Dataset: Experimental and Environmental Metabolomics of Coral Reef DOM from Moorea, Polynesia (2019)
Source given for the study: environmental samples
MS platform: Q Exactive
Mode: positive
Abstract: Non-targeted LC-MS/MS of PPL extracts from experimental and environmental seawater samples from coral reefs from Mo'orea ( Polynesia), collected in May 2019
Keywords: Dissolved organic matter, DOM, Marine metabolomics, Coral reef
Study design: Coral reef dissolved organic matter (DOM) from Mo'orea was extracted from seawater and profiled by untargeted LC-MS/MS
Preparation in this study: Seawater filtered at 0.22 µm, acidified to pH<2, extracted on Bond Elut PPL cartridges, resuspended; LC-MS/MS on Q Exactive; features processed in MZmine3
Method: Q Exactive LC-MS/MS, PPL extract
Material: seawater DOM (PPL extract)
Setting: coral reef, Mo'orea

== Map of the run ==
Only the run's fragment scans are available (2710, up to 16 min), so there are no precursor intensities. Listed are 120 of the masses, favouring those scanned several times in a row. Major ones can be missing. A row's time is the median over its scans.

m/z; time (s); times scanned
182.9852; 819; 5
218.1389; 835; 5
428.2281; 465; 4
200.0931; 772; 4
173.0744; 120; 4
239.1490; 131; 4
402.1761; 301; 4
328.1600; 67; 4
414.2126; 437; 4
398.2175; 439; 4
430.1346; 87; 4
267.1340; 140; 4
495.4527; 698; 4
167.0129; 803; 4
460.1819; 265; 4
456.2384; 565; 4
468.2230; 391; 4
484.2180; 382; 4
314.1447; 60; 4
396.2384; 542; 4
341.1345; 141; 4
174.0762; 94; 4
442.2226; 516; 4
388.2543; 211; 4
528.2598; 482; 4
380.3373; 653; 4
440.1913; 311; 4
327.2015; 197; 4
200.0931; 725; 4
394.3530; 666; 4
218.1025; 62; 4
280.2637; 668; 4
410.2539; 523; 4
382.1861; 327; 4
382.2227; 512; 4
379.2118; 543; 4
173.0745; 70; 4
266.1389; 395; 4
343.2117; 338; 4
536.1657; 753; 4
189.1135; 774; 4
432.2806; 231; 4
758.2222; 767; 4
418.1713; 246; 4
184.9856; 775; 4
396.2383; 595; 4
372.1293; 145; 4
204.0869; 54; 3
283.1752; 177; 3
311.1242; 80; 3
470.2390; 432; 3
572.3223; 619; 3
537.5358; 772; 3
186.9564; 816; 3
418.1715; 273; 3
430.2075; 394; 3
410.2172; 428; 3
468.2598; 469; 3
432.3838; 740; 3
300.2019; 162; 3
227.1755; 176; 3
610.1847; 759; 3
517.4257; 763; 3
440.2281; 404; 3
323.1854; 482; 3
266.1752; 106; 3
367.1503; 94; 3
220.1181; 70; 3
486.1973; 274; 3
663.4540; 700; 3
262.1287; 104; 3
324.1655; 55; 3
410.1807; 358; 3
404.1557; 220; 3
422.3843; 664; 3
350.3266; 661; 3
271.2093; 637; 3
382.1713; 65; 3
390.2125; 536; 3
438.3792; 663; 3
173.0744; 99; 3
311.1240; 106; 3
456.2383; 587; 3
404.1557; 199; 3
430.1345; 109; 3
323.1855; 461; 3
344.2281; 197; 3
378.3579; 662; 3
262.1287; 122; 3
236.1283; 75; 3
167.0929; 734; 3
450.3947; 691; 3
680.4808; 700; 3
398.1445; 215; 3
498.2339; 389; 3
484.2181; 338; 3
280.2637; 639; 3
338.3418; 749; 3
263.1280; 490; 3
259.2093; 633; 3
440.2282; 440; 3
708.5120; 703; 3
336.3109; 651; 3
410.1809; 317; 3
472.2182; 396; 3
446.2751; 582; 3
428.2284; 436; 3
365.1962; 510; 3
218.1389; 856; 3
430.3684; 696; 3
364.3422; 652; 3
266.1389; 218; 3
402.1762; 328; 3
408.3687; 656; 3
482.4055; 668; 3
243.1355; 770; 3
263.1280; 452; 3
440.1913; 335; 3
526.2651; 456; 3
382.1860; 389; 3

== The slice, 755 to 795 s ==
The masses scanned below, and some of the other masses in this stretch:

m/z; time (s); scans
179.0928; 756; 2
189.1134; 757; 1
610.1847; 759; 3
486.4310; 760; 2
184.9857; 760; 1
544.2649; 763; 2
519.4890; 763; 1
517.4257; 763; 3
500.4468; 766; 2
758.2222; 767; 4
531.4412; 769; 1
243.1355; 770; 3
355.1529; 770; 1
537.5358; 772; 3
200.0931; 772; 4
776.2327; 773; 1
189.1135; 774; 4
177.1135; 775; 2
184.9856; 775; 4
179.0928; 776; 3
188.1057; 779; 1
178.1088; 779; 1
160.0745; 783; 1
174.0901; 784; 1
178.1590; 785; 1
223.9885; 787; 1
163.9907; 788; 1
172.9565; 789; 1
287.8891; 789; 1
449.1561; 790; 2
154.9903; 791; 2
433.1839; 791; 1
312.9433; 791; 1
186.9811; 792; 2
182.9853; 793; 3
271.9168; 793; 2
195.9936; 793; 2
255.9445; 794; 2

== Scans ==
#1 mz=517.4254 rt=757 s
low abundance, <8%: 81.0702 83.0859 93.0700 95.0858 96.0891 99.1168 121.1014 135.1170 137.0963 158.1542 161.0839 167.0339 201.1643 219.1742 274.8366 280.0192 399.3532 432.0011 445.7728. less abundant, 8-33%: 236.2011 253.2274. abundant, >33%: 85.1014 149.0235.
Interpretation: Tentative composition C33H57O4+.
Annotated peaks:
201.1643 C15H21+
149.0235 C8H5O3+
135.1170 C10H15+
99.1168 C7H15+
95.0858 C7H11+
85.1014 C6H13+
81.0702 C6H9+

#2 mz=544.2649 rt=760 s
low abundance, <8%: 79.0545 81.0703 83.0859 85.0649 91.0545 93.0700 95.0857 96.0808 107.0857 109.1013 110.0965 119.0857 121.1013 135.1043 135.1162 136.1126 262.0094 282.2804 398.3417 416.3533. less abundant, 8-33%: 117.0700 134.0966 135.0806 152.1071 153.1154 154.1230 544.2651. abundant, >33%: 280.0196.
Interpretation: Low-mass fragments fit 154.1230 C9H16NO+, 152.1071 C9H14NO+, 135.0806 C9H11O+, 134.0966 C9H12N+, 117.0700 C9H9+, 93.0700 C7H9+. Candidate ion formulas, none certain: C30H43NO4PS+ 0.41. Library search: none.

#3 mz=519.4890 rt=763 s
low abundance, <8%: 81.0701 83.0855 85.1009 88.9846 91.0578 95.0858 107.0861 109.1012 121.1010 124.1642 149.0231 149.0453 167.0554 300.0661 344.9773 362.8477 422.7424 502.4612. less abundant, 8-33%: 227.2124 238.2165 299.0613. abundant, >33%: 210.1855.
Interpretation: Composition C33H63N2O2+; not identified further.
Annotated peaks:
502.4612 C33H60NO2+ (loss of NH3)
238.2165 C15H28NO+
227.2124 C13H27N2O+
210.1855 C13H24NO+

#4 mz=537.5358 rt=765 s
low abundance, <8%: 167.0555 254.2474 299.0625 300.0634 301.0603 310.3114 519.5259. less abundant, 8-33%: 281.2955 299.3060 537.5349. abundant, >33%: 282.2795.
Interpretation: [M+H]+ of C34H68N2O2; probably N-[2-(hexadecanoylamino)ethyl]hexadecanamide, CCCCCCCCCCCCCCCC(=O)NCCNC(=O)CCCCCCCCCCCCCCC or a near isomer. Likely class: Fatty Acyls.
Annotated peaks:
537.5349 C34H69N2O2+ precursor
299.3060 C18H39N2O+
282.2795 C18H36NO+
281.2955 C18H37N2+

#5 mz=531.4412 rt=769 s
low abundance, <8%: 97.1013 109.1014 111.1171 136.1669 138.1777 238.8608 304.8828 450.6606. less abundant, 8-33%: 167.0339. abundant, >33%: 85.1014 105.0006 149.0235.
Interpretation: Composition C34H59O4+; not identified further.
Annotated peaks:
167.0339 C8H7O4+
149.0235 C8H5O3+
111.1171 C8H15+
97.1013 C7H13+
85.1014 C6H13+

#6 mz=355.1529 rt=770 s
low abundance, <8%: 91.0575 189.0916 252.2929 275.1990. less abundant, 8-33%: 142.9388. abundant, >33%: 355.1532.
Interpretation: Tentative composition C21H23O5+. Possibly formed in the source.

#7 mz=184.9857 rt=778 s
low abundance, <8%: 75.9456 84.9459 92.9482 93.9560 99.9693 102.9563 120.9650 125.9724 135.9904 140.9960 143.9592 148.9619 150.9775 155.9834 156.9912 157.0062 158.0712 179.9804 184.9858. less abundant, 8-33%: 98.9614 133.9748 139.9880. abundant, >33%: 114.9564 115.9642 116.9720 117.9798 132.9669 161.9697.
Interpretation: Reads as inorganic or metal-containing ion.

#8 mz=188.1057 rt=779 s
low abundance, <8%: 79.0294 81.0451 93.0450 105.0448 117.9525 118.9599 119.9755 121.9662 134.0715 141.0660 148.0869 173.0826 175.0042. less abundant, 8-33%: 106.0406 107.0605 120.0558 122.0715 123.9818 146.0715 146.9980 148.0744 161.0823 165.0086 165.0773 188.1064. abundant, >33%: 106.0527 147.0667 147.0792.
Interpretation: Low-mass fragments fit 173.0826 C9H9N4+, 161.0823 C8H9N4+, 148.0869 C8H10N3+, 147.0667 C7H7N4+, 146.0715 C8H8N3+, 134.0715 C7H8N3+, 122.0715 C6H8N3+, 120.0558 C6H6N3+. Formula: undetermined. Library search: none.

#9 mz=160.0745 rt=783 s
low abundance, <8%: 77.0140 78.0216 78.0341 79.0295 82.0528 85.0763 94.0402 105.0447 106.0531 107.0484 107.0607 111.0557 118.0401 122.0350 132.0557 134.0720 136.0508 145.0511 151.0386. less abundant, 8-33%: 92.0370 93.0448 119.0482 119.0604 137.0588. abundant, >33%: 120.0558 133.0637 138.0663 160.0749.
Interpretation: Mass differences fit HCN to 133.0637. Low-mass fragments fit 145.0511 C7H5N4+, 132.0557 C7H6N3+, 120.0558 C6H6N3+, 119.0604 C7H7N2+, 118.0401 C6H4N3+, 93.0448 C5H5N2+. Formula: undetermined. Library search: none.

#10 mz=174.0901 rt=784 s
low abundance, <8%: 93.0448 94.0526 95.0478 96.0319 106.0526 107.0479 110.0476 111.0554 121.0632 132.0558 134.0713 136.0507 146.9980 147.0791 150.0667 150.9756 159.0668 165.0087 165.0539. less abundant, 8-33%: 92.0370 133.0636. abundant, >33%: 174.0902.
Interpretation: Mass differences fit HCN to 147.0791. Low-mass fragments fit 134.0713 C7H8N3+, 132.0558 C7H6N3+. Formula: undetermined. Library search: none.

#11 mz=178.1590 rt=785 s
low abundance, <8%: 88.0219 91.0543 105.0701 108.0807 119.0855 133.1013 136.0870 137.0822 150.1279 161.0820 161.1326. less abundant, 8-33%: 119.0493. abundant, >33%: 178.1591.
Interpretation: Likely formula C12H19N ([M+H]+, ion C12H20N+).
Annotated peaks:
178.1591 C12H20N+ precursor
161.1326 C12H17+ (loss of NH3)
150.1279 C10H16N+ (loss of C2H4)
133.1013 C10H13+ (loss of C2H7N)
119.0855 C9H11+ (loss of C3H9N)
108.0807 C7H10N+ (loss of C5H10)
105.0701 C8H9+ (loss of C4H11N)
91.0543 C7H7+ (loss of C5H13N)

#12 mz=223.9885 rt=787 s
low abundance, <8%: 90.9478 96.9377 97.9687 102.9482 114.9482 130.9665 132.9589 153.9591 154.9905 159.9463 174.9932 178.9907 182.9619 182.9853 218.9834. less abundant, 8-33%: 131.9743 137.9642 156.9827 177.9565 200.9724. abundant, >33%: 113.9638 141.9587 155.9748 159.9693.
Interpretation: Reads as inorganic or metal-containing ion.

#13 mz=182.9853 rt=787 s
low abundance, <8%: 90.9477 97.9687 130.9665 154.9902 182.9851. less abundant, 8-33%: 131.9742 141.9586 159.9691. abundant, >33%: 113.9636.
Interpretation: Reads as inorganic or metal-containing ion.

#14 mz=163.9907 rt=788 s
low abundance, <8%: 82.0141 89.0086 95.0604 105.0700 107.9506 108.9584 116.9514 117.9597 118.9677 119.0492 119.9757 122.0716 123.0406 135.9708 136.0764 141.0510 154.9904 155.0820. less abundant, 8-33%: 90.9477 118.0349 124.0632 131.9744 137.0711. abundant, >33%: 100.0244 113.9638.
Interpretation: Reads as iron adduct ion (FeC5H6N3+).

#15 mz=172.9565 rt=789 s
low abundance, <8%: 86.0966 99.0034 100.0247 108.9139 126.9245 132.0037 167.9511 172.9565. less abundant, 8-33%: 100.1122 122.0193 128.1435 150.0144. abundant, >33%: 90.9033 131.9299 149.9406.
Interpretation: Reads as inorganic or metal-containing ion.

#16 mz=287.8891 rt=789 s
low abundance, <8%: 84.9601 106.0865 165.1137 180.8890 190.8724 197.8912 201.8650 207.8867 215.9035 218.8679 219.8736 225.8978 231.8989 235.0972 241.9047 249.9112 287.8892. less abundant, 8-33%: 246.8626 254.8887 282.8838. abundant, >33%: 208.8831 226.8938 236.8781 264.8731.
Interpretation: Reads as inorganic or metal-containing ion.

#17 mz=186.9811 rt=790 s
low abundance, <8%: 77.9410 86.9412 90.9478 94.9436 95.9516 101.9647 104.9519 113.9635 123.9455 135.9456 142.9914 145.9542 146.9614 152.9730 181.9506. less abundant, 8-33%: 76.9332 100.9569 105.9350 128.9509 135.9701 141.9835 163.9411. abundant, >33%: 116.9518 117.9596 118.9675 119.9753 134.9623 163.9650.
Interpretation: Reads as inorganic or metal-containing ion.

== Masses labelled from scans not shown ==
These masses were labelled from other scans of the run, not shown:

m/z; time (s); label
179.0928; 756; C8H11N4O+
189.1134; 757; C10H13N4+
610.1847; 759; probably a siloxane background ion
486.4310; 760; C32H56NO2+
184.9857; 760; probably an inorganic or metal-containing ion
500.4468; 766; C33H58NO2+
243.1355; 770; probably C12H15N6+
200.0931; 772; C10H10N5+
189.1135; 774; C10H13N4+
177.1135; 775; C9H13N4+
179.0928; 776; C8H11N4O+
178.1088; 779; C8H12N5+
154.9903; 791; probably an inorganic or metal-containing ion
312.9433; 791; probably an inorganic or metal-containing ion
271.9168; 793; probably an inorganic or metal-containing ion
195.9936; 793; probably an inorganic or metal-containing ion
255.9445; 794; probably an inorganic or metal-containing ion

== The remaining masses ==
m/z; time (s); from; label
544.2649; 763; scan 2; unassigned
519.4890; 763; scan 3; C33H63N2O2+
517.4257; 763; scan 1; tentatively C33H57O4+
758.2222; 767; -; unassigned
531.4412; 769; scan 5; C34H59O4+
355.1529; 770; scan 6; tentatively C21H23O5+
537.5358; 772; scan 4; likely N-[2-(hexadecanoylamino)ethyl]hexadecanamide or an isomer, C34H68N2O2 [M+H]+, usually a lab contaminant
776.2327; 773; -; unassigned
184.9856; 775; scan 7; probably an inorganic or metal-containing ion
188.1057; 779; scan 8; unassigned
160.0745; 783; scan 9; unassigned
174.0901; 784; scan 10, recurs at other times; unassigned (perhaps background, or a peak's tail)
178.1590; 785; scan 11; probably C12H19N [M+H]+
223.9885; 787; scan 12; probably an inorganic or metal-containing ion
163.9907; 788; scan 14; probably an iron adduct ion
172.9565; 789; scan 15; probably an inorganic or metal-containing ion
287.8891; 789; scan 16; probably an inorganic or metal-containing ion
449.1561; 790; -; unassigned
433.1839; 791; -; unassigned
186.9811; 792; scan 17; probably an inorganic or metal-containing ion
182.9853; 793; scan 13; probably an inorganic or metal-containing ion